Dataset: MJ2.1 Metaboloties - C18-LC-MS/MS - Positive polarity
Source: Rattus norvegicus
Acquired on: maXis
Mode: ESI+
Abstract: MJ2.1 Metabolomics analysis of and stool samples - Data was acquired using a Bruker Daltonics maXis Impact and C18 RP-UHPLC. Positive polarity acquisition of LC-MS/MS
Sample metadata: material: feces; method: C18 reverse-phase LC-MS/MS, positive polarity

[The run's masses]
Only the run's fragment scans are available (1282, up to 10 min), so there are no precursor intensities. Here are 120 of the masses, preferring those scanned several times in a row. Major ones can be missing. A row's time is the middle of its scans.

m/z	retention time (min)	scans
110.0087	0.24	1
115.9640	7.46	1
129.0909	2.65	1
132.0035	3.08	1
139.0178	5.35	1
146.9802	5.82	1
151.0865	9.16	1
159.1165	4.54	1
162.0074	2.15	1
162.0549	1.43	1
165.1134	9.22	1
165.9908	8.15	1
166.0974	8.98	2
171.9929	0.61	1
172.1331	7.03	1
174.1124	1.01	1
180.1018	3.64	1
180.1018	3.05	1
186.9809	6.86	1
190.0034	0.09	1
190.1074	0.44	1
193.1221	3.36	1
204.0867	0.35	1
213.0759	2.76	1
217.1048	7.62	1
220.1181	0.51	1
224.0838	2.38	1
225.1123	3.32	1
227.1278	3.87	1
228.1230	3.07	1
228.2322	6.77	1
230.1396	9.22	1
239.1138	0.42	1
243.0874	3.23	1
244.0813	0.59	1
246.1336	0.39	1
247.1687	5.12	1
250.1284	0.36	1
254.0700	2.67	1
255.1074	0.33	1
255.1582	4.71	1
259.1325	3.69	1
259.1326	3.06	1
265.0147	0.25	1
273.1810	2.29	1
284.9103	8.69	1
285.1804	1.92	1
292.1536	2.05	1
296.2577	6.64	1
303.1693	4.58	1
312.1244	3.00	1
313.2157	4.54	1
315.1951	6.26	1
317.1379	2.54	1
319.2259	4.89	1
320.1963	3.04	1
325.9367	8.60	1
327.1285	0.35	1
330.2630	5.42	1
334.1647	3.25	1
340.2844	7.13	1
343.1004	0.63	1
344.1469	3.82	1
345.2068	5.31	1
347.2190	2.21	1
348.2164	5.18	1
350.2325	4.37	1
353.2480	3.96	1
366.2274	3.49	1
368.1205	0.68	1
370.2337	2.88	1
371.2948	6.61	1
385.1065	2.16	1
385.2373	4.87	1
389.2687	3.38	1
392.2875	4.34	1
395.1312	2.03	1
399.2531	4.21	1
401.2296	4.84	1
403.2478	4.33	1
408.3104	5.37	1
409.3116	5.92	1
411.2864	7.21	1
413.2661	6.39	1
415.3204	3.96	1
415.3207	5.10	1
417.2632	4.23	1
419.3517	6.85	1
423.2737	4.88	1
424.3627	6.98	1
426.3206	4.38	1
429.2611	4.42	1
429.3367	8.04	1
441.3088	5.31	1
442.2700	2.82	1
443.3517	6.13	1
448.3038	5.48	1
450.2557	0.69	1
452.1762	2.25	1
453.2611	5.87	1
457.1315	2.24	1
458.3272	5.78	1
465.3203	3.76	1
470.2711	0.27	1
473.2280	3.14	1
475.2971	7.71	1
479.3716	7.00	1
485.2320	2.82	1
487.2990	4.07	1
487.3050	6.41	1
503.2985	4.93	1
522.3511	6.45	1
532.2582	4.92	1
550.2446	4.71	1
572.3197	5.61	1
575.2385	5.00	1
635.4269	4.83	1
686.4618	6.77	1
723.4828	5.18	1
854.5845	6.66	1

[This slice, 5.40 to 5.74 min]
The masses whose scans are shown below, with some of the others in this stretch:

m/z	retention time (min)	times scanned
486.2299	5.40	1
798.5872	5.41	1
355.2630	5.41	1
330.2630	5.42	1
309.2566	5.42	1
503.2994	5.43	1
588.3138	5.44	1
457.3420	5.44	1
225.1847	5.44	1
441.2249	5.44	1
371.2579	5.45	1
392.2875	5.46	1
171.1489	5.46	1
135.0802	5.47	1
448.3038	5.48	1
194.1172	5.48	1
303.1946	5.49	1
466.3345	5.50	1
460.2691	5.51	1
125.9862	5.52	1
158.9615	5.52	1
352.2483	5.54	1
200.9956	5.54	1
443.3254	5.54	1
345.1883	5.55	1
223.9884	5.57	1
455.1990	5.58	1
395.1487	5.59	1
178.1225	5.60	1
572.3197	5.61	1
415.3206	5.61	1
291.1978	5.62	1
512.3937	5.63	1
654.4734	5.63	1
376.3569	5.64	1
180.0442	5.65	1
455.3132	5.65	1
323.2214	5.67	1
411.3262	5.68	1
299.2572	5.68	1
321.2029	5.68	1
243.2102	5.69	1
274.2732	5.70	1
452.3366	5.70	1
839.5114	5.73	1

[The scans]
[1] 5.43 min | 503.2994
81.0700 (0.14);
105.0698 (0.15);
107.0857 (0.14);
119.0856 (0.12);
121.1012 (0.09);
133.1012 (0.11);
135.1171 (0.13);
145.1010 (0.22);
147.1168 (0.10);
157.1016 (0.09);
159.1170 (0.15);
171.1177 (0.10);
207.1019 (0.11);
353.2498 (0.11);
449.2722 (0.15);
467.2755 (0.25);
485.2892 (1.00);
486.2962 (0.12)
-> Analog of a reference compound (CC(CCC(=O)OCc1cc(=O)c(O)co1)C1CCC2C3C(=O)C(O)C4CC(O)CCC4(C)C3CCC12C); mass difference -27.9949, -CO. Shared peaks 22, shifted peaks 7. Ion C29H43O7+, neutral C29H42O7. The link is tentative.
Annotated peaks: 81.0700 C6H9+ | 105.0698 C8H9+ | 107.0857 C8H11+ | 121.1012 C9H13+ | 133.1012 C10H13+ | 135.1171 C10H15+ | 145.1010 C11H13+ | 147.1168 C11H15+ | 157.1016 C12H13+ | 159.1170 C12H15+ | 171.1177 C13H15+ | 485.2892 C29H41O6+ loss of H2O

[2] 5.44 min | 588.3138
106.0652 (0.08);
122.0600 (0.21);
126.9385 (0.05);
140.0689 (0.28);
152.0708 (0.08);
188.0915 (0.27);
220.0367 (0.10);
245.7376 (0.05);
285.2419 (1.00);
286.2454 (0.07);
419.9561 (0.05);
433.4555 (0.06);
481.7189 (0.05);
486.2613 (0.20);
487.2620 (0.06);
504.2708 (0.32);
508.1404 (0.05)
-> Ion formula probably C25H51NO12P+.
Annotated peaks: 106.0652 C7H8N+ | 122.0600 C7H8NO+ | 152.0708 C8H10NO2+ | 188.0915 C8H14NO4+ | 220.0367 C7H11NO5P+ | 285.2419 C17H33O3+ | 486.2613 C24H41NO7P+ | 504.2708 C24H43NO8P+

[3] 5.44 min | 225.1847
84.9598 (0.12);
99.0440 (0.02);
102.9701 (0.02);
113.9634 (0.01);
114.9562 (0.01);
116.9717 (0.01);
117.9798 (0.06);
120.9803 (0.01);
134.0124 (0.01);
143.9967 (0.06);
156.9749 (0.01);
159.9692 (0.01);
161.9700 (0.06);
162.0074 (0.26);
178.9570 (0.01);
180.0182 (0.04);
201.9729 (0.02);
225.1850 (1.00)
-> Ion formula probably C14H25O2+. This spectrum alone may not be enough to confirm it.

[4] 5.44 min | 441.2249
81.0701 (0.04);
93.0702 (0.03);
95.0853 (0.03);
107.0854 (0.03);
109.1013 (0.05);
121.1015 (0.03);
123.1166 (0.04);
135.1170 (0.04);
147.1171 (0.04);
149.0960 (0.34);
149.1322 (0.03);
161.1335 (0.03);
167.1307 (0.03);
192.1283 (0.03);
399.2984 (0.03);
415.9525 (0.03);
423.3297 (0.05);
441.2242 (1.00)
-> Ion C24H34NaO6+, likely [M+Na]+ of C24H34O6; structure open.
Annotated peaks: 81.0701 C6H9+ | 93.0702 C7H9+ | 95.0853 C7H11+ | 107.0854 C8H11+ | 109.1013 C8H13+ | 121.1015 C9H13+ | 123.1166 C9H15+ | 135.1170 C10H15+ | 147.1171 C11H15+ | 149.0960 C10H13O+ | 149.1322 C11H17+ | 161.1335 C12H17+ | 441.2242 C24H34NaO6+ precursor

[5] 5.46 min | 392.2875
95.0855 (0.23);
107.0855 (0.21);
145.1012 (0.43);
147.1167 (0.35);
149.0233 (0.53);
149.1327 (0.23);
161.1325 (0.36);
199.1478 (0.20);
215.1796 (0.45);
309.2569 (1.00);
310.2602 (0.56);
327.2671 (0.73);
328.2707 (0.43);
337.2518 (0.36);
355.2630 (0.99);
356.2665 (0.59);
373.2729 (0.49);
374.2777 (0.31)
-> [M+H]+ of C24H38O4; best candidate, uncertain: 12-Ketolithocholic acid, CC(CCC(=O)O)C1CCC2C3CCC4CC(O)CCC4(C)C3CC(=O)C12C. Class: Steroids and steroid derivatives. The selected precursor is its M+1 isotope peak.

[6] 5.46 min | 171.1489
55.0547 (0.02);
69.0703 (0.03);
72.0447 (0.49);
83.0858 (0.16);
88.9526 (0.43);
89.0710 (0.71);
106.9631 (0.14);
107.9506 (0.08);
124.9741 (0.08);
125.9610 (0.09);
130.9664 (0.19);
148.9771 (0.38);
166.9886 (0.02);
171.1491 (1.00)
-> Ion formula C9H19N2O+; adduct and structure open.

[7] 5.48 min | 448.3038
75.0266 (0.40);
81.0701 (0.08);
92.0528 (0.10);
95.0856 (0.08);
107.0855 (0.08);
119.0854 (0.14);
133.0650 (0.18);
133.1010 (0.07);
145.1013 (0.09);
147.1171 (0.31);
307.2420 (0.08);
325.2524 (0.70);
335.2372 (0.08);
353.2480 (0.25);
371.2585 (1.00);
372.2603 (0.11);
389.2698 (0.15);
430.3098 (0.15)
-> Ion C26H42NO5+, likely [M+NH4]+ of C26H38O5; structure open.
Annotated peaks: 81.0701 C6H9+ | 95.0856 C7H11+ | 107.0855 C8H11+ | 119.0854 C9H11+ | 133.0650 C9H9O+ | 133.1010 C10H13+ | 145.1013 C11H13+ | 147.1171 C11H15+ | 307.2420 C23H31+ | 325.2524 C23H33O+ loss of C3H9NO4 | 335.2372 C24H31O+ | 353.2480 C24H33O2+ | 371.2585 C24H35O3+ loss of C2H7NO2 | 389.2698 C24H37O4+ loss of C2H5NO

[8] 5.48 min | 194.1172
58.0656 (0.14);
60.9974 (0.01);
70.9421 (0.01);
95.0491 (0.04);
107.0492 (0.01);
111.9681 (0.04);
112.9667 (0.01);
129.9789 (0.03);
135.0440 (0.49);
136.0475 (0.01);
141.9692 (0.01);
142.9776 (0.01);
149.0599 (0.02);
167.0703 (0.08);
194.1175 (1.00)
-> [M]+ of C11H16NO2; best candidate, uncertain: (4-carboxyphenyl)methyl-trimethylazanium, C[N+](C)(C)Cc1ccc(C(=O)O)cc1.
Annotated peaks: 58.0656 C3H8N+ loss of C8H8O2 | 95.0491 C6H7O+ loss of C5H9NO | 135.0440 C8H7O2+ loss of C3H9N | 149.0599 C9H9O2+ loss of C2H7N | 194.1175 C11H16NO2+ precursor
Ranked candidates for C11H16NO2 [M]+: (4-carboxyphenyl)methyl-trimethylazanium, C[N+](C)(C)Cc1ccc(C(=O)O)cc1 (56%) | (3-carboxyphenyl)methyl-trimethylazanium, C[N+](C)(C)Cc1cccc(C(=O)O)c1 (6%) | not listed (38%)

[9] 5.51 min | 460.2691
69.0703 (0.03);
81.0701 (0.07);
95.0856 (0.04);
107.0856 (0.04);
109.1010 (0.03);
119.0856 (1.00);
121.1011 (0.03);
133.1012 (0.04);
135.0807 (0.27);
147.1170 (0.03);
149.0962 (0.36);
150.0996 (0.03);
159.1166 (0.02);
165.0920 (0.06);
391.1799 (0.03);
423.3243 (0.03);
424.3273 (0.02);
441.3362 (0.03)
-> Ion C26H38NO6+, likely [M+NH4]+ of C26H34O6; structure open.
Annotated peaks: 81.0701 C6H9+ | 95.0856 C7H11+ | 107.0856 C8H11+ | 119.0856 C9H11+ | 135.0807 C9H11O+ | 149.0962 C10H13O+ | 165.0920 C10H13O2+

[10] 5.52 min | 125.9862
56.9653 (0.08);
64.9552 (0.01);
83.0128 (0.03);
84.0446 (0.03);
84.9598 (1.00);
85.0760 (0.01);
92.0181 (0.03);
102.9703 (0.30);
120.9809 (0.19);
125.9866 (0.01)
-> Reads as calcium adduct ion (CaC3H4NO2+).

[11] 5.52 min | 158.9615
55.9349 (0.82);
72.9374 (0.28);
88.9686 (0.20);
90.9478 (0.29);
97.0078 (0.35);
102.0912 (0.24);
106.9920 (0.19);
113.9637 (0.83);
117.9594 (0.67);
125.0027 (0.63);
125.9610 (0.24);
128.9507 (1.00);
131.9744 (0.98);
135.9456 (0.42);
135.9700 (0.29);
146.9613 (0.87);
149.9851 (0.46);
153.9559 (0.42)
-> Reads as salt cluster ion.

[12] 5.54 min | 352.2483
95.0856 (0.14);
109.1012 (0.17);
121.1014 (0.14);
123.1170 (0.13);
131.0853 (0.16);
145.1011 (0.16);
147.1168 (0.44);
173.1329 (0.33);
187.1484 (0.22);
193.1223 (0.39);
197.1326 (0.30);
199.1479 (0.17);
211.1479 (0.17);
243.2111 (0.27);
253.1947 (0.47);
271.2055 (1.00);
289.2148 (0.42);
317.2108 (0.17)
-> Ion formula probably C20H34NO4+.
Annotated peaks: 95.0856 C7H11+ | 109.1012 C8H13+ | 121.1014 C9H13+ | 123.1170 C9H15+ | 131.0853 C10H11+ | 145.1011 C11H13+ | 147.1168 C11H15+ | 173.1329 C13H17+ loss of C7H17NO4 | 187.1484 C14H19+ loss of C6H15NO4 | 193.1223 C12H17O2+ loss of C8H17NO2 | 243.2111 C18H27+ loss of C2H7NO4 | 253.1947 C19H25+ | 271.2055 C19H27O+ | 317.2108 C20H29O3+ loss of H2O + NH3

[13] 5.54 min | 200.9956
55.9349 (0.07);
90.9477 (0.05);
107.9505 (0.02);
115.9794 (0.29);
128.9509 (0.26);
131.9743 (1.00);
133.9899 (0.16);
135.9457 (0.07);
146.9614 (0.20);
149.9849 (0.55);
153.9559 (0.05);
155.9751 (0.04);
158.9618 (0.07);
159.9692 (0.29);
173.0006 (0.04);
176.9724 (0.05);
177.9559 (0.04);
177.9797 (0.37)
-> Reads as inorganic or metal-containing ion.

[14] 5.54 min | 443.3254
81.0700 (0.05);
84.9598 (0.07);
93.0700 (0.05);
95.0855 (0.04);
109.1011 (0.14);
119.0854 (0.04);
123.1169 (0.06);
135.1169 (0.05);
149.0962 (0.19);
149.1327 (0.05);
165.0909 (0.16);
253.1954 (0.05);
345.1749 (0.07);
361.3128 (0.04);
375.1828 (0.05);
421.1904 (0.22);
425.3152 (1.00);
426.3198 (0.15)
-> Precursor loses H2O to 425.3152. Candidate ion formulas, none certain: C27H43N2O3+ 0.88. If right, neutral C27H42N2O3, [M+H]+. Assuming C27H43N2O3+: fragments: 425.3152 C27H41N2O2+, 253.1954 C19H25+, 165.0909 C10H13O2+, 149.1327 C11H17+, 149.0962 C10H13O+, 135.1169 C10H15+, 123.1169 C9H15+, 109.1011 C8H13+, 93.0700 C7H9+, 81.0700 C6H9+.

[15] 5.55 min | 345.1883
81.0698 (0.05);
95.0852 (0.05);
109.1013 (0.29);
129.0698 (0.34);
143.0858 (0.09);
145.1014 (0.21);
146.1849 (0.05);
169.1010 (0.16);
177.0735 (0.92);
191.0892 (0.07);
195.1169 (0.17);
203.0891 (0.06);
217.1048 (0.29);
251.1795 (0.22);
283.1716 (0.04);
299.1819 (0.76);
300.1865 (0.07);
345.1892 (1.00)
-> Ion C21H29O2S+, likely [M+H]+ of C21H28O2S; structure open.
Annotated peaks: 81.0698 C6H9+ | 95.0852 C7H11+ | 109.1013 C8H13+ | 129.0698 C10H9+ | 143.0858 C11H11+ | 145.1014 C11H13+ | 169.1010 C13H13+ loss of C8H16O2S | 177.0735 C11H13S+ loss of C10H16O2 | 191.0892 C12H15S+ loss of C9H14O2 | 195.1169 C15H15+ loss of C6H14O2S | 203.0891 C13H15S+ loss of C8H14O2 | 217.1048 C14H17S+ loss of C7H12O2 | 251.1795 C19H23+ loss of C2H6O2S | 299.1819 C20H27S+ loss of CH2O2 | 345.1892 C21H29O2S+ precursor

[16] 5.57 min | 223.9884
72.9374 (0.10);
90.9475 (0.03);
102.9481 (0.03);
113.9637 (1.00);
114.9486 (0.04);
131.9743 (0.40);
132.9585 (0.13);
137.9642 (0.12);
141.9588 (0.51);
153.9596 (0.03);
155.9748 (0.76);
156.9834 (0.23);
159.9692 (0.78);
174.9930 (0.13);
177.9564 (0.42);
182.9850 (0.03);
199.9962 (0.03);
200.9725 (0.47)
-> Reads as inorganic or metal-containing ion.

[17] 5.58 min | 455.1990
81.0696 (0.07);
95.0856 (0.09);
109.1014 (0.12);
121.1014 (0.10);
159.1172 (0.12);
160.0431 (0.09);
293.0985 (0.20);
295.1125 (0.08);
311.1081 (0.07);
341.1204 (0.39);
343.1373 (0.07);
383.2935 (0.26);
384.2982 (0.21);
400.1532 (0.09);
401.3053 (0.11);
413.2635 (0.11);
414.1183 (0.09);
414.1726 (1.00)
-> By mass alone: 159.1172 C12H15+, 121.1014 C9H13+, 109.1014 C8H13+, 95.0856 C7H11+, 81.0696 C6H9+. Candidate ion formulas, none certain: C25H31N2O4S+ 0.14.

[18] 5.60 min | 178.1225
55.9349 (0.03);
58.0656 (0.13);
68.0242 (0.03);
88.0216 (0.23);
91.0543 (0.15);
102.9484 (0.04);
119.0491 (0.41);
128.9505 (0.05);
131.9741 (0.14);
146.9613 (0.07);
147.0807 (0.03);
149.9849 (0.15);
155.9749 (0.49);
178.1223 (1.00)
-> Ion formula C11H16NO+; adduct and structure open.

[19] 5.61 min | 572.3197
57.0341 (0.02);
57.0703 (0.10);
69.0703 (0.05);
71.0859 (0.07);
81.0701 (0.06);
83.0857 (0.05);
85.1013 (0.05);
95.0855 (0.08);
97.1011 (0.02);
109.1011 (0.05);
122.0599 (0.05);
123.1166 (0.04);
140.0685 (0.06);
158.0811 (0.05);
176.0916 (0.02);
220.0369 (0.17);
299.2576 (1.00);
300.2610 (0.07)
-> Ion formula probably C30H47NNaO8+. Another ion of the same compound would help confirm this.
Annotated peaks: 57.0703 C4H9+ | 69.0703 C5H9+ | 71.0859 C5H11+ | 81.0701 C6H9+ | 83.0857 C6H11+ | 85.1013 C6H13+ | 95.0855 C7H11+ | 109.1011 C8H13+ | 122.0599 C7H8NO+ | 123.1166 C9H15+ | 140.0685 C5H11NNaO2+ | 158.0811 C7H12NO3+ | 299.2576 C18H35O3+

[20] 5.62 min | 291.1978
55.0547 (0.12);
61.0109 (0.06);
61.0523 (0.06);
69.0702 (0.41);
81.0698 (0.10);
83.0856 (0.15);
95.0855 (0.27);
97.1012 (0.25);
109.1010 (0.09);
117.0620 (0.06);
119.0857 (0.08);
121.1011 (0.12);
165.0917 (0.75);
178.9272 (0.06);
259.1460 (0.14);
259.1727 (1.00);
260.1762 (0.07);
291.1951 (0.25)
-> Precursor loses CH4O to 259.1727. By mass alone: 165.0917 C10H13O2+, 97.1012 C7H13+, 83.0856 C6H11+, 81.0698 C6H9+, 69.0702 C5H9+, 55.0547 C4H7+.

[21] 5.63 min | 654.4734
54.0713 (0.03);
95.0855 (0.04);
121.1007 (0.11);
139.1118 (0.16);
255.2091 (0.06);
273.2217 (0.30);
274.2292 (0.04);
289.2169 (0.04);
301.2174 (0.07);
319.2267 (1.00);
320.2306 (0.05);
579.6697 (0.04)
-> Ion formula probably C40H64NO6+.
Annotated peaks: 121.1007 C9H13+ | 139.1118 C9H15O+ | 273.2217 C19H29O+ | 289.2169 C19H29O2+ | 301.2174 C20H29O2+ | 319.2267 C20H31O3+

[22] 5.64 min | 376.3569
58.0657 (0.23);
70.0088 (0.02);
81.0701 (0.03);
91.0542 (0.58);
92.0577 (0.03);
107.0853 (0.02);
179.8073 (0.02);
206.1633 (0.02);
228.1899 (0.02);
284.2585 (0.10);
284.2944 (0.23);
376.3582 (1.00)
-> Ion C25H46NO+, likely [M]+ of C25H46NO; structure open.
Annotated peaks: 58.0657 C3H8N+ | 81.0701 C6H9+ | 91.0542 C7H7+ | 284.2944 C18H38NO+ loss of C7H8 | 376.3582 C25H46NO+ precursor
Ranked candidates for C25H46NO [M]+: C[N+](C)(CCCCCCCCCCCCCCCCO)Cc1ccccc1 (in silico) (18%) | not listed (82%)

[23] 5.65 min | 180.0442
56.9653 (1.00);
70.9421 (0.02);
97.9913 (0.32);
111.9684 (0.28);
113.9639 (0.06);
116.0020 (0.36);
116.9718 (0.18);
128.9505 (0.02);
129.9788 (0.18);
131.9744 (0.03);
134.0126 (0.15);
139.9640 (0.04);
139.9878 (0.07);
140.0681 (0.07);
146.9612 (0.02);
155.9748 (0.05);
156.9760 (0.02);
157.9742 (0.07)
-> Reads as calcium adduct ion (CaC6H10N3O+).

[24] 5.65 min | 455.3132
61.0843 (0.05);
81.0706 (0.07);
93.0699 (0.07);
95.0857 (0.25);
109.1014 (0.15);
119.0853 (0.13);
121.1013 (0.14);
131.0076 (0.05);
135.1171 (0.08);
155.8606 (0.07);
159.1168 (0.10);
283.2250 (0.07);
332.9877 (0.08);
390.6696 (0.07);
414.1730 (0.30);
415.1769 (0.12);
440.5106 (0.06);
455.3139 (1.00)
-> Ion formula probably C27H44NaO4+. A better scan would help confirm this.
Annotated peaks: 81.0706 C6H9+ | 93.0699 C7H9+ | 95.0857 C7H11+ | 109.1014 C8H13+ | 119.0853 C9H11+ | 121.1013 C9H13+ | 135.1171 C10H15+ | 159.1168 C12H15+ | 283.2250 C15H32NaO3+ loss of C12H12O | 455.3139 C27H44NaO4+ precursor

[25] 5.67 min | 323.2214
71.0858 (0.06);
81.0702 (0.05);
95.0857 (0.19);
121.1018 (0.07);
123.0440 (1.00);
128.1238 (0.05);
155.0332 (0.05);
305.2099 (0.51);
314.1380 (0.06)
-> Ion C19H31O4+, likely [M+H]+ of C19H30O4; structure open.
Annotated peaks: 71.0858 C5H11+ | 81.0702 C6H9+ | 95.0857 C7H11+ | 121.1018 C9H13+ | 123.0440 C7H7O2+ | 155.0332 C7H7O4+ loss of C12H24 | 305.2099 C19H29O3+ loss of H2O
Ranked candidates for C19H30O4 [M+H]+: O=C(O)CCCCCCCCCCCCc1cc(O)cc(O)c1 (in silico) (17%) | not listed (83%)

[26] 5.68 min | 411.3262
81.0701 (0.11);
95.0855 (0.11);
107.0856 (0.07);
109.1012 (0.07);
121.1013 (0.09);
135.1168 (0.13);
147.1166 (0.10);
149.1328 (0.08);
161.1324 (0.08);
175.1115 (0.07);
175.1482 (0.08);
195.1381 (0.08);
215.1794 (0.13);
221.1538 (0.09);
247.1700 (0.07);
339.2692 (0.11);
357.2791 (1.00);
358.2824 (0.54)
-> Ion formula C28H43O2+; adduct and structure open. A better scan would help confirm this.
Annotated peaks: 81.0701 C6H9+ | 95.0855 C7H11+ | 107.0856 C8H11+ | 109.1012 C8H13+ | 121.1013 C9H13+ | 135.1168 C10H15+ | 147.1166 C11H15+ | 149.1328 C11H17+ | 161.1324 C12H17+ | 175.1115 C12H15O+ | 175.1482 C13H19+ | 195.1381 C12H19O2+ | 215.1794 C16H23+ loss of C12H20O2 | 221.1538 C14H21O2+ loss of C14H22 | 247.1700 C16H23O2+ loss of C12H20 | 339.2692 C24H35O+ loss of C4H8O | 357.2791 C24H37O2+ loss of C4H6
Ranked candidates for C28H42O2 [M+H]+: beta-Tocotrienol, CC(C)=CCCC(C)=CCCC(C)=CCCC1(C)CCc2c(C)c(O)cc(C)c2O1 (6%) | gamma-Tocotrienol, CC(C)=CCCC(C)=CCCC(C)=CCCC1(C)CCc2cc(O)c(C)c(C)c2O1 (5%) | calicoferol D, CC(=CCC(C)C)C(C)C1CCC2C(CCc3cc(O)ccc3C)C(=O)CCC12C (3%) | not listed (86%)

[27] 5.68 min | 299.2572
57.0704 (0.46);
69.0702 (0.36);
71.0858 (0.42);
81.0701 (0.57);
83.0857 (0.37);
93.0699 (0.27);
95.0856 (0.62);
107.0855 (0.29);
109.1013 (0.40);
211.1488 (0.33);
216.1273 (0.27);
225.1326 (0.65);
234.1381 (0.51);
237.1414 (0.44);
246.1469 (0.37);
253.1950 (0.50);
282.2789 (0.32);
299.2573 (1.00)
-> Ion formula probably C18H35O3+.
Annotated peaks: 57.0704 C4H9+ | 69.0702 C5H9+ | 71.0858 C5H11+ | 81.0701 C6H9+ | 83.0857 C6H11+ | 93.0699 C7H9+ | 95.0856 C7H11+ | 107.0855 C8H11+ | 109.1013 C8H13+ loss of C10H22O3 | 299.2573 C18H35O3+ precursor

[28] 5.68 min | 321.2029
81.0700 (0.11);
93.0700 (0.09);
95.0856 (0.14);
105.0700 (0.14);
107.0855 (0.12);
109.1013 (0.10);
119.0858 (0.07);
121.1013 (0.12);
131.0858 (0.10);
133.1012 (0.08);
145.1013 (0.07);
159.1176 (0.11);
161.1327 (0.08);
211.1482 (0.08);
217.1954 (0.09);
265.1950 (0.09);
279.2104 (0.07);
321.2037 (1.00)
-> Ion formula probably C17H30NaO4+. Another ion of the same compound would help confirm this.
Annotated peaks: 81.0700 C6H9+ | 93.0700 C7H9+ | 95.0856 C7H11+ | 105.0700 C8H9+ | 107.0855 C8H11+ | 109.1013 C8H13+ | 119.0858 C9H11+ | 121.1013 C9H13+ | 131.0858 C10H11+ | 133.1012 C10H13+ | 145.1013 C11H13+ | 159.1176 C12H15+ | 161.1327 C12H17+ | 211.1482 C16H19+ | 217.1954 C16H25+ | 321.2037 C17H30NaO4+ precursor

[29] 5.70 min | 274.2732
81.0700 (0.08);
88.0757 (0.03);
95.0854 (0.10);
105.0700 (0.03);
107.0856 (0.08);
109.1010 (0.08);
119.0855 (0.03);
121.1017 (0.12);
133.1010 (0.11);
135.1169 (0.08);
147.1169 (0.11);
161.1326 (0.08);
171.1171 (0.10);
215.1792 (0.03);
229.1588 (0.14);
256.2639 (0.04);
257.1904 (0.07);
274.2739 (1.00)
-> Ion formula probably C16H36NO2+.

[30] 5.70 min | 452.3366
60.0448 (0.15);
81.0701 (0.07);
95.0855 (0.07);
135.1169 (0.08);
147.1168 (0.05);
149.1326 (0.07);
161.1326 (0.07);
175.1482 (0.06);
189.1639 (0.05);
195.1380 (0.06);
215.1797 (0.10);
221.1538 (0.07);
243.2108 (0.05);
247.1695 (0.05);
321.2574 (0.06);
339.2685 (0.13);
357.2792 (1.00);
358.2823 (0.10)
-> Ion C26H46NO5+, likely [M+NH4]+ of C26H42O5; structure open.
Annotated peaks: 81.0701 C6H9+ | 95.0855 C7H11+ | 135.1169 C10H15+ | 147.1168 C11H15+ | 149.1326 C11H17+ | 161.1326 C12H17+ | 175.1482 C13H19+ | 189.1639 C14H21+ | 195.1380 C12H19O2+ | 215.1797 C16H23+ | 221.1538 C14H21O2+ | 243.2108 C18H27+ | 247.1695 C16H23O2+ | 321.2574 C24H33+ | 339.2685 C24H35O+ | 357.2792 C24H37O2+
Ranked candidates for C26H42O5 [M+NH4]+: CC(=O)OC1CC2CC(O)CCC2(C)C2CCC3(C)C(C(C)CCC(=O)O)CCC3C12 (11%) | CC(=O)OC1CCC2(C)C(CCC3C2CC(O)C2(C)C(C(C)CCC(=O)O)CCC32)C1 (10%) | CC(=O)OC1CCC2(C)C(C1)CC(O)C1C2CCC2(C)C(C(C)CCC(=O)O)CCC12 (9%) | CC(=O)OC1CC2C(CCC3CC(O)CCC32C)C2CCC(C(C)CCC(=O)O)C12C (5%) | not listed (65%)

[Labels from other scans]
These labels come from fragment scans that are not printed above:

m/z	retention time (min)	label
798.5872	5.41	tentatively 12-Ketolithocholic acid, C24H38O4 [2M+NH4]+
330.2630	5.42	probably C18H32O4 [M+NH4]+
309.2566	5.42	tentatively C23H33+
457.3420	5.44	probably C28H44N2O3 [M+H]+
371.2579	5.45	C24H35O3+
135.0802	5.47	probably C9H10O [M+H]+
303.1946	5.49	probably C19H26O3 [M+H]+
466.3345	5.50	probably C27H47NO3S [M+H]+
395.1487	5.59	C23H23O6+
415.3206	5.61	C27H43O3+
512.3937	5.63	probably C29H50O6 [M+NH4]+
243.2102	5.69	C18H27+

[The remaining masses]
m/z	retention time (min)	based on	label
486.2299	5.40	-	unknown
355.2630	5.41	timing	probably [M+H-2H2O]+ of the molecule that gives 798.5872 (tentatively 12-Ketolithocholic acid)
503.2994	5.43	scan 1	C29H43O7+
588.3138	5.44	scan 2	tentatively C25H51NO12P+
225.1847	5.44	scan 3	tentatively C14H25O2+
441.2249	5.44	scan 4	probably C24H34O6 [M+Na]+
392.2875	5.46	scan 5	perhaps an isotope peak of C24H39O4+
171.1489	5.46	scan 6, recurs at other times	probably C9H19N2O+ (perhaps background, or a peak's tail)
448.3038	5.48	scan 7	probably C26H38O5 [M+NH4]+
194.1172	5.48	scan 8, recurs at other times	tentatively (4-carboxyphenyl)methyl-trimethylazanium, C11H16NO2 [M]+, usually a lab contaminant (perhaps background, or a peak's tail)
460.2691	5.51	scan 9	probably C26H34O6 [M+NH4]+
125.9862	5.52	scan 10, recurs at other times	probably a calcium adduct ion (perhaps background, or a peak's tail)
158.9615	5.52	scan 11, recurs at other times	probably a salt cluster ion (perhaps background, or a peak's tail)
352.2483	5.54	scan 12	tentatively C20H34NO4+
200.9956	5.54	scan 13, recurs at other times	probably an inorganic or metal-containing ion (perhaps background, or a peak's tail)
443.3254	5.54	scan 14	unknown
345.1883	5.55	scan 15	probably C21H28O2S [M+H]+
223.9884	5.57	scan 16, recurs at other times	probably an inorganic or metal-containing ion (perhaps background, or a peak's tail)
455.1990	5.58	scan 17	unknown
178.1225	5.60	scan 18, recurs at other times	probably C11H16NO+ (perhaps background, or a peak's tail)
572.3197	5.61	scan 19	tentatively C30H47NNaO8+
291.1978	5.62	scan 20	unknown
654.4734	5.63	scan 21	tentatively C40H64NO6+
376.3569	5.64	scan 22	probably C25H46NO [M]+
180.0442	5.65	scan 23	probably a calcium adduct ion
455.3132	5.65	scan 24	tentatively C27H44NaO4+
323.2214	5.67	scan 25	probably C19H30O4 [M+H]+
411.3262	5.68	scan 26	probably C28H43O2+
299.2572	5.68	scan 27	tentatively C18H35O3+
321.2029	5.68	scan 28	tentatively C17H30NaO4+
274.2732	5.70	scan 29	tentatively C16H36NO2+
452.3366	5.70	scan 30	probably C26H42O5 [M+NH4]+
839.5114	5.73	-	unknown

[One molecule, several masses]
- At 5.41 min, 2 masses probably come from one molecule, tentatively 12-Ketolithocholic acid (C24H38O4): 798.5872 [2M+NH4]+ and 355.2630 [M+H-2H2O]+.